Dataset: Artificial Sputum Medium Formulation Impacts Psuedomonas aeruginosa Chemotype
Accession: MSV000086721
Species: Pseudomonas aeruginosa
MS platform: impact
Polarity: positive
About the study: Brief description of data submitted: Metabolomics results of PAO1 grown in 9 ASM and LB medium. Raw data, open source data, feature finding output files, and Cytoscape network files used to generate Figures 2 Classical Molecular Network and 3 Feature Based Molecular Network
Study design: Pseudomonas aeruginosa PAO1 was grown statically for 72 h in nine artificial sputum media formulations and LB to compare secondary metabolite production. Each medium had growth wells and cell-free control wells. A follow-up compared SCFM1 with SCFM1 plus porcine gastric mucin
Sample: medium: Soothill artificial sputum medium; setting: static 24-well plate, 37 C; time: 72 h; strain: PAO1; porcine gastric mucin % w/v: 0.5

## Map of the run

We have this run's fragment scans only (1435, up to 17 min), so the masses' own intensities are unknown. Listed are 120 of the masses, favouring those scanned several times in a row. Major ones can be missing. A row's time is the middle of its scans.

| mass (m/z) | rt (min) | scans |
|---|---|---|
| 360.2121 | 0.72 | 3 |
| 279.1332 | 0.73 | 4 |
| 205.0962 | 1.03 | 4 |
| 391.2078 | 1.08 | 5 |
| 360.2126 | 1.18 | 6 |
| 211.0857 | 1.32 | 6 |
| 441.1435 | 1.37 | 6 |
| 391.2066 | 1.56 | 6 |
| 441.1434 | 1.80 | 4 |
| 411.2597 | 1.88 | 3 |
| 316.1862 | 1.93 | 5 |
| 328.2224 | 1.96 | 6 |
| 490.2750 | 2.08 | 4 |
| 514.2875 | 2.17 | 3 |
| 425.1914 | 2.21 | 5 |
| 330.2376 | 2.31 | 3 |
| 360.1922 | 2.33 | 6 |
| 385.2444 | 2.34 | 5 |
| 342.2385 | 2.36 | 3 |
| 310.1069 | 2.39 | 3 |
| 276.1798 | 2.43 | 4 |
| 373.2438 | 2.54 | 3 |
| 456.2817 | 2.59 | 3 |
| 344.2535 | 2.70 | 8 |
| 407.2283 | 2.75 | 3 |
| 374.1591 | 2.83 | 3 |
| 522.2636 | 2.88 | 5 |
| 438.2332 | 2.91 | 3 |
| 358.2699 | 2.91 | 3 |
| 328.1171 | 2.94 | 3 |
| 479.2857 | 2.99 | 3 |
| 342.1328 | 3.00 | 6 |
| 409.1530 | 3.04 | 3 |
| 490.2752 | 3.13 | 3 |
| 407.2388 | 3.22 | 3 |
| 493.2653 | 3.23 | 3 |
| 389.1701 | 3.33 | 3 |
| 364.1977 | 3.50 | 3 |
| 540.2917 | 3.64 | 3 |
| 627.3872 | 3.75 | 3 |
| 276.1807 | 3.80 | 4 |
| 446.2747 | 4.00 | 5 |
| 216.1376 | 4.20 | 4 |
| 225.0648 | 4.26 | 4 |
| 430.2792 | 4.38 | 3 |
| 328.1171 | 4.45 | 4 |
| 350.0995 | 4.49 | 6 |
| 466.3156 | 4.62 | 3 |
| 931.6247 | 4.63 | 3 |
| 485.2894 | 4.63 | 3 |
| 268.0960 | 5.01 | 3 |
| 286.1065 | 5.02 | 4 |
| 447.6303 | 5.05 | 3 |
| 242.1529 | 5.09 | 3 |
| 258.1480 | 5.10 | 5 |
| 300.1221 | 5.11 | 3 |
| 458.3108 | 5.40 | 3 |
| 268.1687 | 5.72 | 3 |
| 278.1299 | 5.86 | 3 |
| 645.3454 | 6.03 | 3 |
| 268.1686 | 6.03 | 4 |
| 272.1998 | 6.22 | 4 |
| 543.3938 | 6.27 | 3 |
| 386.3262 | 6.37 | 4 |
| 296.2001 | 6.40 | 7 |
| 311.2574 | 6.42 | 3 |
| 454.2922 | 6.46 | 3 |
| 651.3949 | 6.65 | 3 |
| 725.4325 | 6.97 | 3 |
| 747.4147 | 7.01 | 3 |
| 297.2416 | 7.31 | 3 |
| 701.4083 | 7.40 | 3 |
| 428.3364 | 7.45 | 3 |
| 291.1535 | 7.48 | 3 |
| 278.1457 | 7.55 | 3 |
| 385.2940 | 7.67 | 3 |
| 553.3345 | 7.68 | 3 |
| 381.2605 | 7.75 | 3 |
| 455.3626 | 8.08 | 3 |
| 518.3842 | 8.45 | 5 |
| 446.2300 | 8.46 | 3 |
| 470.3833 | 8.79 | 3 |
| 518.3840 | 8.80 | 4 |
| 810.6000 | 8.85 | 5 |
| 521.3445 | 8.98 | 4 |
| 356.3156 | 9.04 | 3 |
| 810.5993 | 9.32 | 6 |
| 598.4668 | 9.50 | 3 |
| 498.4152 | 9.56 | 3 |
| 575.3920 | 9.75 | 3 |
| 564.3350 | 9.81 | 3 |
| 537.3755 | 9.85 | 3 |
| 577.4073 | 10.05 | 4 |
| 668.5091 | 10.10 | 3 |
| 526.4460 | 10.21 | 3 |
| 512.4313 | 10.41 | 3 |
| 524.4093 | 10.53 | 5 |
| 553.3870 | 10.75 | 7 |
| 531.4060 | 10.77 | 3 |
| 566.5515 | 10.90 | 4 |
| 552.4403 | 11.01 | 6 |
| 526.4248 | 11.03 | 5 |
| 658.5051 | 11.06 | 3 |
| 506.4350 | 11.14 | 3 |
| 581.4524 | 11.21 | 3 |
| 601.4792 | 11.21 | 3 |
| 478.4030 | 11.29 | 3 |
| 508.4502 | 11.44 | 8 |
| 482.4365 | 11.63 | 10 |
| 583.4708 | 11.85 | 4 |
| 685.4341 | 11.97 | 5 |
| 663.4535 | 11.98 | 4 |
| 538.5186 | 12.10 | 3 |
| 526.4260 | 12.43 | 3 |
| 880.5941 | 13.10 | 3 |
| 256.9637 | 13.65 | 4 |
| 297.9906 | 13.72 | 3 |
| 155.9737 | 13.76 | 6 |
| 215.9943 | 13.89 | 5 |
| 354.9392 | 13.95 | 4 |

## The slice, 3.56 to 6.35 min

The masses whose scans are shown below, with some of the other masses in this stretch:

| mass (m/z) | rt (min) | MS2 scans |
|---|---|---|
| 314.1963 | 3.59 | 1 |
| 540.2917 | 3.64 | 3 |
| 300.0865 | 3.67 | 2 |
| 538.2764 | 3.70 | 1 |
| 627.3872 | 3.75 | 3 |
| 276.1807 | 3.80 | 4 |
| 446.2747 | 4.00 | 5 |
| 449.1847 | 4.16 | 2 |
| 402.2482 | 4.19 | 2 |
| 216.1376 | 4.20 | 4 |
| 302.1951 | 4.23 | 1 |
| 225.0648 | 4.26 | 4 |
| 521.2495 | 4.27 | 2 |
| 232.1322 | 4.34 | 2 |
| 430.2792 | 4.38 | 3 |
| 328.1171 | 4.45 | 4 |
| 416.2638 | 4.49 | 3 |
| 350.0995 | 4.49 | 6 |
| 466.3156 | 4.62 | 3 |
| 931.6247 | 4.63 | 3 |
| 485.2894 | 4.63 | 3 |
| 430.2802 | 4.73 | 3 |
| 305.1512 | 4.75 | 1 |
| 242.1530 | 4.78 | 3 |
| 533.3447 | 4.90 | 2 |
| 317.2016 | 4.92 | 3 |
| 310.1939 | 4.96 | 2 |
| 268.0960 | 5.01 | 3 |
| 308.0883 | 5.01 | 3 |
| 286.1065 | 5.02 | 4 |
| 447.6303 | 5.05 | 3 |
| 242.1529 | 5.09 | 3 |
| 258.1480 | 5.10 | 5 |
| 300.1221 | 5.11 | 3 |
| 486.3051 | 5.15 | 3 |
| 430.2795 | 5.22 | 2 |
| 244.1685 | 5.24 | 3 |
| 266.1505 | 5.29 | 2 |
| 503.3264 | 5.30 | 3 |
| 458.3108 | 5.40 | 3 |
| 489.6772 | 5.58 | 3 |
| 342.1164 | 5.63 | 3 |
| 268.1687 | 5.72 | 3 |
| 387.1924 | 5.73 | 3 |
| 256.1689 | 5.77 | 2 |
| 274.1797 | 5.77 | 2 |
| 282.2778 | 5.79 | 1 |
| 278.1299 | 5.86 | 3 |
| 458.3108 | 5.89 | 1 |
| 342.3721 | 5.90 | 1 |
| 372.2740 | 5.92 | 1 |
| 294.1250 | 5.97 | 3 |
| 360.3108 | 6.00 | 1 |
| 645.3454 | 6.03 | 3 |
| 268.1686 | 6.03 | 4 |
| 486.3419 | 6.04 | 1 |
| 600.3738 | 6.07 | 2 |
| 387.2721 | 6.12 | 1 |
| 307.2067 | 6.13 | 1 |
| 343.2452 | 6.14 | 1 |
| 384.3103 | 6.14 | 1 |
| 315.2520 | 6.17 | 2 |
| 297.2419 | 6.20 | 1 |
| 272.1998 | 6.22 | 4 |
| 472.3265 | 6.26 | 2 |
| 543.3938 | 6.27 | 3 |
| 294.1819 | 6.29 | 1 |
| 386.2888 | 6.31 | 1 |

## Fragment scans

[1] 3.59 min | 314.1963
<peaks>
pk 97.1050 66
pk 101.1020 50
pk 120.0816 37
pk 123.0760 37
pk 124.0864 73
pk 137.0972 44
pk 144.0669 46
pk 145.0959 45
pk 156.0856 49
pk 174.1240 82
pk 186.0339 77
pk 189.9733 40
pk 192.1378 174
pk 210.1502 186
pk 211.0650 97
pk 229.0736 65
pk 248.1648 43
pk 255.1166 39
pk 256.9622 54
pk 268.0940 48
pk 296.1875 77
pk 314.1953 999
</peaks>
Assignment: No confident formula. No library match.

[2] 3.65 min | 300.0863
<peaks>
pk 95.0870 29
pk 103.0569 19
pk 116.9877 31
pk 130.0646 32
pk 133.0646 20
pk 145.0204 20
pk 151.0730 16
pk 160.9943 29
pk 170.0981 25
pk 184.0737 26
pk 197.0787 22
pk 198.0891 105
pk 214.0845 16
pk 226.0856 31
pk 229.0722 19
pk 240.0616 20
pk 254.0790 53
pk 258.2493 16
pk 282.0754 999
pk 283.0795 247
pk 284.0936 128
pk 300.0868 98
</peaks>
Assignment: Ion C16H14NO5+, likely [M+H]+ of C16H13NO5; structure open.
Peak assignments: 254.0790 = C15H12NO3+ (CH2O2 lost) | 282.0754 = C16H12NO4+ (H2O lost) | 300.0868 = precursor

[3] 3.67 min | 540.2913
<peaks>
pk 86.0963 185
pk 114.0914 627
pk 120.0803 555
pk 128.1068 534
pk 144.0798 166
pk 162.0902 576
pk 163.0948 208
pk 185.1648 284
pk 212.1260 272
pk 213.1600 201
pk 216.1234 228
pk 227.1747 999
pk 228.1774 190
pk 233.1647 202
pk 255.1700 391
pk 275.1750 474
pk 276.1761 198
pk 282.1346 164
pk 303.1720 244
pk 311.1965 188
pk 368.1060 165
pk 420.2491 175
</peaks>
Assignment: Low-mass fragments fit 144.0798 C10H10N+, 120.0803 C8H10N+, 114.0914 C6H12NO+, 86.0963 C5H12N+. No confident formula. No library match.

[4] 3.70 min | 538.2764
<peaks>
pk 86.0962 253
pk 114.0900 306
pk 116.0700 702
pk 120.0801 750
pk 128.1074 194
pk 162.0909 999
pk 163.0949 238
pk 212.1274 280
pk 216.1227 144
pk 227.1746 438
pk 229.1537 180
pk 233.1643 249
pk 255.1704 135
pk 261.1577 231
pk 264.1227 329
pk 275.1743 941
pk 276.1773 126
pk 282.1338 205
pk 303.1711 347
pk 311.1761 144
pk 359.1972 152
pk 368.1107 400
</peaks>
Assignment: Ion formula probably C26H40N3O9+.
Peak assignments: 86.0962 = C5H12N+ | 114.0900 = C6H12NO+ | 116.0700 = C5H10NO2+ | 120.0801 = C8H10N+ | 128.1074 = C7H14NO+ | 162.0909 = C10H12NO+ | 212.1274 = C11H18NO3+ | 216.1227 = C10H18NO4+ | 227.1746 = C12H23N2O2+ | 229.1537 = C11H21N2O3+ | 233.1643 = C14H21N2O+ | 255.1704 = C13H23N2O3+ | 261.1577 = C15H21N2O2+ | 264.1227 = C14H18NO4+ | 275.1743 = C16H23N2O2+ | 282.1338 = C14H20NO5+ | 303.1711 = C17H23N2O3+ | 311.1761 = C19H23N2O2+ | 368.1107 = C17H20O9+•
Ranked candidates for C26H39N3O9 [M+H]+: CC(C)CC(NC(=O)C(Cc1ccccc1)NCC(=O)C(O)C(O)C(O)CO)C(=O)N1CCCC1C(=O)O (in silico) 12% | none of these 88%

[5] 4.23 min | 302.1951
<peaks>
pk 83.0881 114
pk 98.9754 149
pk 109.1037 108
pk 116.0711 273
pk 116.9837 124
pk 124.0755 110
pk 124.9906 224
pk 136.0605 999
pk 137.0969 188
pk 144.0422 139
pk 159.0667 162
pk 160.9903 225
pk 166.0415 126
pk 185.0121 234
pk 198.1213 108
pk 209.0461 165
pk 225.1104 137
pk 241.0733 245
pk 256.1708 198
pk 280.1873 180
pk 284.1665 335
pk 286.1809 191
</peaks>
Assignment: Ion formula probably C15H28NO5+. Some main peaks are unassigned, so the spectrum may be mixed.

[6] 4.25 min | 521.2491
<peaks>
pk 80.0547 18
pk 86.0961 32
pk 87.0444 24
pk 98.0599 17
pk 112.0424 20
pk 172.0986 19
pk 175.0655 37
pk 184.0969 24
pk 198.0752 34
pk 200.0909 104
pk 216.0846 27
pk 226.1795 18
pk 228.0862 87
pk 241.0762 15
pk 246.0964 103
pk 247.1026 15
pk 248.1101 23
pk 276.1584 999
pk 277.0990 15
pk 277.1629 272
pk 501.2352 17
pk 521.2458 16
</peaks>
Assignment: No confident formula. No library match.

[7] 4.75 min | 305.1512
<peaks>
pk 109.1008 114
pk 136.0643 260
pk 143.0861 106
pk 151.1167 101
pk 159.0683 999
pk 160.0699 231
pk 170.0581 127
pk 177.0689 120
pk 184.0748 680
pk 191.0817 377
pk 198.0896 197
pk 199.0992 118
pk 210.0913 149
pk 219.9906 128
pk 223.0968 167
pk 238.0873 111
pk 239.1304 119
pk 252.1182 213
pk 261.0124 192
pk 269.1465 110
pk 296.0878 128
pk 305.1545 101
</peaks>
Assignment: Low-mass fragments fit 143.0861 C11H11+, 109.1008 C8H13+. No confident formula. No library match.

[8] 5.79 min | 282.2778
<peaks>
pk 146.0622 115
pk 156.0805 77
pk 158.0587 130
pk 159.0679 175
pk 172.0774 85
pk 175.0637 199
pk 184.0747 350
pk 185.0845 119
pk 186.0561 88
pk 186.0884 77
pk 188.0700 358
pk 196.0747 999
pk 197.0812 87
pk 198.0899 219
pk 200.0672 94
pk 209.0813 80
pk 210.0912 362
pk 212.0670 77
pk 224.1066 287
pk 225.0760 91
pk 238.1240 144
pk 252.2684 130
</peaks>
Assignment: Losses from the precursor: CH2O to 252.2684. No confident formula. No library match.

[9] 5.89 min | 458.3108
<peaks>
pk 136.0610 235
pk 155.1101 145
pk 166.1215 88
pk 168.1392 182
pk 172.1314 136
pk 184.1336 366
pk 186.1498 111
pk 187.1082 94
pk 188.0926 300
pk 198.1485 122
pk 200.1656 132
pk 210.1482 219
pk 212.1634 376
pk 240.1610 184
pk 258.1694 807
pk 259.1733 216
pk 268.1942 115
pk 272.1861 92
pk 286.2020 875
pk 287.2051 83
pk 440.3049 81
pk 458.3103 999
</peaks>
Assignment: No confident formula. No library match.

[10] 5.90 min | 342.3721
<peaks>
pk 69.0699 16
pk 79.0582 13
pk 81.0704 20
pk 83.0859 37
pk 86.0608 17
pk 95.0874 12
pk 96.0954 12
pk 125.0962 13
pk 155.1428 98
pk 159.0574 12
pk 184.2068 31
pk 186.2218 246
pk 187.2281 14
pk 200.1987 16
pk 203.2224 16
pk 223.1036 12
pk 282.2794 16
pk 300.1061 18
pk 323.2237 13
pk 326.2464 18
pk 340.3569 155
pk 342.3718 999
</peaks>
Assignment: Ion C22H48NO+, likely [M]+ of C22H48NO; structure open.
Peak assignments: 69.0699 = C5H9+ | 81.0704 = C6H9+ | 83.0859 = C6H11+ | 155.1428 = C10H19O+ | 186.2218 = C12H28N+ | 342.3718 = precursor
Ranked candidates for C22H48NO [M]+: CCCCCCCCCC[N+](C)(C)CCCCCCCCCCO (in silico) 20% | none of these 80%

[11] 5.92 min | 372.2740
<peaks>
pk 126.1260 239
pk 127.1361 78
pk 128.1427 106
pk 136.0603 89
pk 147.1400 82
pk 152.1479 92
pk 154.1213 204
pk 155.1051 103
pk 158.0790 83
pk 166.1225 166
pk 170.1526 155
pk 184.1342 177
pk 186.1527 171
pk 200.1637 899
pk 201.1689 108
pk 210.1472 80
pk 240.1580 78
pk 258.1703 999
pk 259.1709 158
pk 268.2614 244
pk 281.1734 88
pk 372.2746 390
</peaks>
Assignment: Ion formula probably C20H38NO5+.
Peak assignments: 128.1427 = C8H18N+ | 136.0603 = C4H10NO4+ | 154.1213 = C9H16NO+ | 155.1051 = C9H15O2+ | 166.1225 = C10H16NO+ | 170.1526 = C10H20NO+ | 200.1637 = C11H22NO2+ | 210.1472 = C12H20NO2+ | 240.1580 = C13H22NO3+ | 258.1703 = C13H24NO4+ | 268.2614 = C17H34NO+ | 372.2746 = precursor

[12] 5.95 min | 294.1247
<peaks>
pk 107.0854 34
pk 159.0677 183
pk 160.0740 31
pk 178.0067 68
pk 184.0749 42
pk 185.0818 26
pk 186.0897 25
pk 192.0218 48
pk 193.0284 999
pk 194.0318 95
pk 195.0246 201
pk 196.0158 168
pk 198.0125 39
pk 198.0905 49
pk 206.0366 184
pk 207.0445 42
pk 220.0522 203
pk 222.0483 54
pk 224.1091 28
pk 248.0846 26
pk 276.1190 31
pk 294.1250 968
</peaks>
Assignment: Probably not a sample metabolite as such: calcium adduct ion, CaC12H27O3Cl+.

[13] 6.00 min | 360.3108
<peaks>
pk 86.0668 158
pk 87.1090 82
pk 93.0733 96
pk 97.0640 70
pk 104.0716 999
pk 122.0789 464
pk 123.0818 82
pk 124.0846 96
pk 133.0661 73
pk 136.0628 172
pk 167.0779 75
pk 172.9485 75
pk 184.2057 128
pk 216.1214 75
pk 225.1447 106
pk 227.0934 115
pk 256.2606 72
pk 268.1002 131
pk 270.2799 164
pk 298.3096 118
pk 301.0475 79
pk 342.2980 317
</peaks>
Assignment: Ion formula probably C20H42NO4+.

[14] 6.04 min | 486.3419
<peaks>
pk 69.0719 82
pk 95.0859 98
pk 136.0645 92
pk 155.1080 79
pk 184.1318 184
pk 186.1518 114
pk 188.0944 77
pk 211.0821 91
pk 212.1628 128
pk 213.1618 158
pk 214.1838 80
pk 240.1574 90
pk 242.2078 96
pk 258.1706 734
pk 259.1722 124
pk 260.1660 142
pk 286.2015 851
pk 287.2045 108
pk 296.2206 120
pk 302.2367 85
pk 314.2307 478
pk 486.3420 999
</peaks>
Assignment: Low-mass fragments fit 95.0859 C7H11+. No confident formula. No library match.

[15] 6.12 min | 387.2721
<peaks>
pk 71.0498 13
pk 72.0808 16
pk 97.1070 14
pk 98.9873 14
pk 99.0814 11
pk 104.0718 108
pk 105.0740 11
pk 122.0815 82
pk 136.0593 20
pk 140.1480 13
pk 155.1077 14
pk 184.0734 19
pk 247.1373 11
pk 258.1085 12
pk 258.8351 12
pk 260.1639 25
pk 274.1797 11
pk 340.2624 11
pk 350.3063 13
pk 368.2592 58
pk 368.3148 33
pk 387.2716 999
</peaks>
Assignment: Low-mass fragments fit 122.0815 C4H12NO3+, 72.0808 C4H10N+, 71.0498 C4H7O+. No confident formula. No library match.

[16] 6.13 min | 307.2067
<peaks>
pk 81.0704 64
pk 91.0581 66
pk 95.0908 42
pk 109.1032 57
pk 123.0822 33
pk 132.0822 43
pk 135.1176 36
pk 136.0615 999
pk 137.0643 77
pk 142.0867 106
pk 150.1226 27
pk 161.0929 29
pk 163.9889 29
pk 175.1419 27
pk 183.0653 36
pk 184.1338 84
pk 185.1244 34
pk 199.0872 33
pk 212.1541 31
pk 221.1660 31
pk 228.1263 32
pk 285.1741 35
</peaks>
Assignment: Low-mass fragments fit 81.0704 C6H9+. No confident formula. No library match.

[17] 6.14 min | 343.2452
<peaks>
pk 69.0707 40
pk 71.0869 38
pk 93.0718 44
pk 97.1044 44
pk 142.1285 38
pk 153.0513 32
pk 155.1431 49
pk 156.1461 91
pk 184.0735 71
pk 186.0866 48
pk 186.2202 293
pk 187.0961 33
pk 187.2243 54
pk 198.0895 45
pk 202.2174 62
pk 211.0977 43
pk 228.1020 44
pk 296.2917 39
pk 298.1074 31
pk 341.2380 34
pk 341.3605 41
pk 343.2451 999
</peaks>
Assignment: Low-mass fragments fit 69.0707 C5H9+. No confident formula. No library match.

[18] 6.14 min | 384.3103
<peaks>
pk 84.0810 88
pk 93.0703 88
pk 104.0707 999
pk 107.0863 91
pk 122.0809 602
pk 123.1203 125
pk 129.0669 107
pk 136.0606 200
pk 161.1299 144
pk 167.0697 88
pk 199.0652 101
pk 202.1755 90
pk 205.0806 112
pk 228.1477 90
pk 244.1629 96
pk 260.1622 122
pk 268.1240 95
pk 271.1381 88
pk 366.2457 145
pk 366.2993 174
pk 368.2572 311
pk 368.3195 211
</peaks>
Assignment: Ion formula probably C22H42NO4+.
Peak assignments: 84.0810 = C5H10N+ | 93.0703 = C7H9+ | 104.0707 = C4H10NO2+ | 122.0809 = C4H12NO3+ | 136.0606 = C4H10NO4+ | 167.0697 = C9H11O3+ | 366.2993 = C22H40NO3+ (H2O lost)
Ranked candidates for C22H41NO4 [M+H]+: [bis(2-hydroxyethyl)amino] (9Z,12Z)-octadeca-9,12-dienoate, CCCCCC=CCC=CCCCCCCCC(=O)ON(CCO)CCO 10% | none of these 90%

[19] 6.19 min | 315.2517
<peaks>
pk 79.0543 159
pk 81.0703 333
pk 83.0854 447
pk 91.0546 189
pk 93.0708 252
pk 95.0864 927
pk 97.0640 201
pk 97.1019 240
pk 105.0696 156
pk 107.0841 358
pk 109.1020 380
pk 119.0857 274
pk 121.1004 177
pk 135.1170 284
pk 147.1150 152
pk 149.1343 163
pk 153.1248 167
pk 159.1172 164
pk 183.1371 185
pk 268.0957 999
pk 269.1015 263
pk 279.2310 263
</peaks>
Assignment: Ion C18H35O4+, likely [M+H]+ of C18H34O4; structure open.

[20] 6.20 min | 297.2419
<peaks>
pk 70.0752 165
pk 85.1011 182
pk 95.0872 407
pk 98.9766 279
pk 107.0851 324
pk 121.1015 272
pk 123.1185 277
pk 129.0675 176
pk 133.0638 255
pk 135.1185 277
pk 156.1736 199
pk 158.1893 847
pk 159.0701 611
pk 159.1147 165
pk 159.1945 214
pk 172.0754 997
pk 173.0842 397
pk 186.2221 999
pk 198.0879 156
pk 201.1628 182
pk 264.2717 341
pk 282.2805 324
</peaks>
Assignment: Ion formula probably C18H33O3+. Some main peaks are unassigned, so the spectrum may be mixed.

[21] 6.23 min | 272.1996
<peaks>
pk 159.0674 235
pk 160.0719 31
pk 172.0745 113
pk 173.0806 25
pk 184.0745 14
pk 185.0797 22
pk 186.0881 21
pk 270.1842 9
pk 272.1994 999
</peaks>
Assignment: [M+H]+ of C18H25NO; probably 2-Nonylquinolin-4(1h)-One, CCCCCCCCCc1cc(=O)c2ccccc2[nH]1 or a near isomer. Likely class: Quinolines and derivatives.
Peak assignments: 159.0674 = C10H9NO+• | 172.0745 = C11H10NO+ | 272.1994 = precursor
Ranked candidates for C18H25NO [M+H]+: 2-Nonylquinolin-4(1h)-One, CCCCCCCCCc1cc(=O)c2ccccc2[nH]1 33% | 3-methyl-2-octyl-1H-quinolin-4-one, CCCCCCCCc1[nH]c2ccccc2c(=O)c1C 4% | none of these 63%

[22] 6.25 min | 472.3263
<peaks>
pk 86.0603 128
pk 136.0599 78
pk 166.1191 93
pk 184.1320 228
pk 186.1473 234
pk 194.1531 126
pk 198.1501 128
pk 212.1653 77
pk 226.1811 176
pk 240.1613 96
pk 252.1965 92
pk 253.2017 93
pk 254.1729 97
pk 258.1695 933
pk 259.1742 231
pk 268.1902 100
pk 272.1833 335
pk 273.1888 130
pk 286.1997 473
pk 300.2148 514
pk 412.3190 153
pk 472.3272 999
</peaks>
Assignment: Low-mass fragments fit 86.0603 C4H8NO+. No confident formula. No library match.

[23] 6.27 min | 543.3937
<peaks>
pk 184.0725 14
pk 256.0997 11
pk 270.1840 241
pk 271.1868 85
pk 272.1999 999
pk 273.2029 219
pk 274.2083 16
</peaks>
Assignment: Elutes with scan 21, and together they fit one molecule, C18H25NO, as [M+H]+ there and [2M+H]+ here. The ion is then C36H51N2O2+.
Peak assignments: 270.1840 = C18H24NO+ | 272.1999 = C18H26NO+

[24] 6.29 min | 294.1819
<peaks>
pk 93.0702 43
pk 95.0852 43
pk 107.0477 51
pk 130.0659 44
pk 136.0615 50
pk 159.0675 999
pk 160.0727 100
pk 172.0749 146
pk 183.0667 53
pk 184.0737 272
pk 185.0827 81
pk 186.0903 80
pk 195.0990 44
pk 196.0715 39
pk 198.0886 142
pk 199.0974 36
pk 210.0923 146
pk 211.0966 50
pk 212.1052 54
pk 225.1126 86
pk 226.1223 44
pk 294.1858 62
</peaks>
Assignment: Comes out with scan 21, and together they fit one molecule, C18H25NO, as [M+H]+ there and [M+Na]+ here. From this scan alone: Ion formula probably C20H24NO+. This scan alone may not settle the call.
Peak assignments: 93.0702 = C7H9+ | 95.0852 = C7H11+ | 107.0477 = C7H7O+ | 159.0675 = C10H9NO+• | 172.0749 = C11H10NO+ | 186.0903 = C12H12NO+ | 212.1052 = C14H14NO+ (C6H10 lost) | 226.1223 = C15H16NO+ (C5H8 lost) | 294.1858 = precursor

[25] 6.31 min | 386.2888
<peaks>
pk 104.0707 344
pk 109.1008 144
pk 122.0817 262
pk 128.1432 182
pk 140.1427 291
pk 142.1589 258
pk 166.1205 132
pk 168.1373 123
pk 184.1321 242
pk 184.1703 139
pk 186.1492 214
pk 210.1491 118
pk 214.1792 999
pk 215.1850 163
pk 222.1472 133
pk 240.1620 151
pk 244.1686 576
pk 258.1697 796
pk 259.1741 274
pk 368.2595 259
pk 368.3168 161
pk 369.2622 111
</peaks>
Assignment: Tentative formulas, best first: C21H40NO5+, score 0.67. If C21H40NO5+: peaks explained: 258.1697 C13H24NO4+, 214.1792 C12H24NO2+, 210.1491 C12H20NO2+, 186.1492 C10H20NO2+, 184.1703 C11H22NO+, 184.1321 C10H18NO2+, 168.1373 C10H18NO+, 109.1008 C8H13+. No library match.

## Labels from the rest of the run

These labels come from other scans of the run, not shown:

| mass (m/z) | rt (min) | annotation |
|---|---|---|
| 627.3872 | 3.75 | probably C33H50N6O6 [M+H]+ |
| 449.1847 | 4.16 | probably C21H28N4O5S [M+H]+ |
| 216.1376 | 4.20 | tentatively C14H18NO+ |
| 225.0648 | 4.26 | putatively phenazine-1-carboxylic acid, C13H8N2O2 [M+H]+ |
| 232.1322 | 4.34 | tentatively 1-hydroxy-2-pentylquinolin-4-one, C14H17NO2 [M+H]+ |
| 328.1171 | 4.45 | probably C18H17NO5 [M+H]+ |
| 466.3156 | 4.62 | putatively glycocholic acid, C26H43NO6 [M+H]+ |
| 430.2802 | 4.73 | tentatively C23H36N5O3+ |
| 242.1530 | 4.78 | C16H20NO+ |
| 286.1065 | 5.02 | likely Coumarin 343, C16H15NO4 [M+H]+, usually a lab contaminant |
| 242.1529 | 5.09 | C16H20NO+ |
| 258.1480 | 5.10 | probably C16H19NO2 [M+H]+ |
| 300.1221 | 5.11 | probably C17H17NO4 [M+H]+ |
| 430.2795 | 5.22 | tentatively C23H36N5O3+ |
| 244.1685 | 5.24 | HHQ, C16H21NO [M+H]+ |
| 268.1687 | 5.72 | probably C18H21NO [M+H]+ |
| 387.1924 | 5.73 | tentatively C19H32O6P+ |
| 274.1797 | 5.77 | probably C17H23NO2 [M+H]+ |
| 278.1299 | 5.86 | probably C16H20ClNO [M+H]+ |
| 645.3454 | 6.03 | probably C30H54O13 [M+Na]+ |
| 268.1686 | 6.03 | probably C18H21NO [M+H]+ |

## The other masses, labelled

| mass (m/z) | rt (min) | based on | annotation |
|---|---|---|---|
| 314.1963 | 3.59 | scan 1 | unknown |
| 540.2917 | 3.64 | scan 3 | unknown |
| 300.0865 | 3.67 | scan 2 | probably C16H13NO5 [M+H]+ |
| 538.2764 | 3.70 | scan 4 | tentatively C26H40N3O9+ |
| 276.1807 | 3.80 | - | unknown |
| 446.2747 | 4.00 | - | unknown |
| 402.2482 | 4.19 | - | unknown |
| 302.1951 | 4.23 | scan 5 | tentatively C15H28NO5+ (the spectrum may be mixed) |
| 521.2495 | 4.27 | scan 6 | unknown |
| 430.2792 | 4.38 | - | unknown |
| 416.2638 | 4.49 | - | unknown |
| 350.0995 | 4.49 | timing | probably [M+Na]+ of the molecule that gives 328.1171 (C18H17NO5) |
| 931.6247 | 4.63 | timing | probably [2M+H]+ of the molecule that gives 466.3156 (putatively glycocholic acid) |
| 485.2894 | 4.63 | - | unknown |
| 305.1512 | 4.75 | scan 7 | unknown |
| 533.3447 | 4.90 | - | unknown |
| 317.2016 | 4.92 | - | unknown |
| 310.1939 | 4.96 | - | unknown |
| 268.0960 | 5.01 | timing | probably [M+H-H2O]+ of the molecule that gives 286.1065 (likely Coumarin 343), usually a lab contaminant |
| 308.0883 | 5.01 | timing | probably [M+Na]+ of the molecule that gives 286.1065 (likely Coumarin 343), usually a lab contaminant |
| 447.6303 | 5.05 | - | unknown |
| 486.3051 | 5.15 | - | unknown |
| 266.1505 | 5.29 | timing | probably [M+Na]+ of the molecule that gives 244.1685 (HHQ) |
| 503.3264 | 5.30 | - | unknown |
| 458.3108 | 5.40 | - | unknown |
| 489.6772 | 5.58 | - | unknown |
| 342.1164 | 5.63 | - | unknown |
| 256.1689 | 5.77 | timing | probably [M+H-H2O]+ of the molecule that gives 274.1797 (C17H23NO2) |
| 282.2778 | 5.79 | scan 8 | unknown |
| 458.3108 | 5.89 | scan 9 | unknown |
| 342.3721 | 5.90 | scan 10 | probably C22H48NO [M]+ |
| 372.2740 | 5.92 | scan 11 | tentatively C20H38NO5+ |
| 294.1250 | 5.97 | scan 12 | probably a calcium adduct ion |
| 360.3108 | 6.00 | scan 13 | tentatively C20H42NO4+ |
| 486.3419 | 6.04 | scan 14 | unknown |
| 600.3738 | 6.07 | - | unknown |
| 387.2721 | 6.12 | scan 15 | unknown |
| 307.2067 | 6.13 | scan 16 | unknown |
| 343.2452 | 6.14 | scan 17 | unknown |
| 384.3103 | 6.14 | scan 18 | tentatively C22H42NO4+ |
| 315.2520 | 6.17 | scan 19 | probably C18H34O4 [M+H]+ |
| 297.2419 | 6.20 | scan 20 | tentatively C18H33O3+ (the spectrum may be mixed) |
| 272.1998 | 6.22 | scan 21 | likely 2-Nonylquinolin-4(1h)-One or an isomer, C18H25NO [M+H]+ |
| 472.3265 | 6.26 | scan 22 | unknown |
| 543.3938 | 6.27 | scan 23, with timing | probably [2M+H]+ of the molecule that gives 272.1998 (likely 2-Nonylquinolin-4(1h)-One or an isomer) |
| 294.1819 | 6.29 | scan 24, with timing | tentatively C20H24NO+, though it may just be [M+Na]+ of the molecule that gives 272.1998 (likely 2-Nonylquinolin-4(1h)-One or an isomer) |
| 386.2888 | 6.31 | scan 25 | unknown |

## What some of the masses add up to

- At 4.45 min, 2 masses probably come from one molecule, C18H17NO5: 328.1171 [M+H]+ and 350.0995 [M+Na]+.
- At 4.62 min, 2 masses probably come from one molecule, putatively glycocholic acid (C26H43NO6): 466.3156 [M+H]+ and 931.6247 [2M+H]+.
- At 5.02 min, 3 masses probably come from one molecule, likely Coumarin 343 (C16H15NO4), usually a lab contaminant: 286.1065 [M+H]+, 308.0883 [M+Na]+ and 268.0960 [M+H-H2O]+.
- At 5.24 min, 2 masses probably come from one molecule, HHQ (C16H21NO): 244.1685 [M+H]+ and 266.1505 [M+Na]+.
- At 5.77 min, 2 masses probably come from one molecule, C17H23NO2: 274.1797 [M+H]+ and 256.1689 [M+H-H2O]+.
- At 6.22 min, 2 masses probably come from one molecule, likely 2-Nonylquinolin-4(1h)-One or an isomer (C18H25NO): 272.1998 [M+H]+ and 543.3938 [2M+H]+.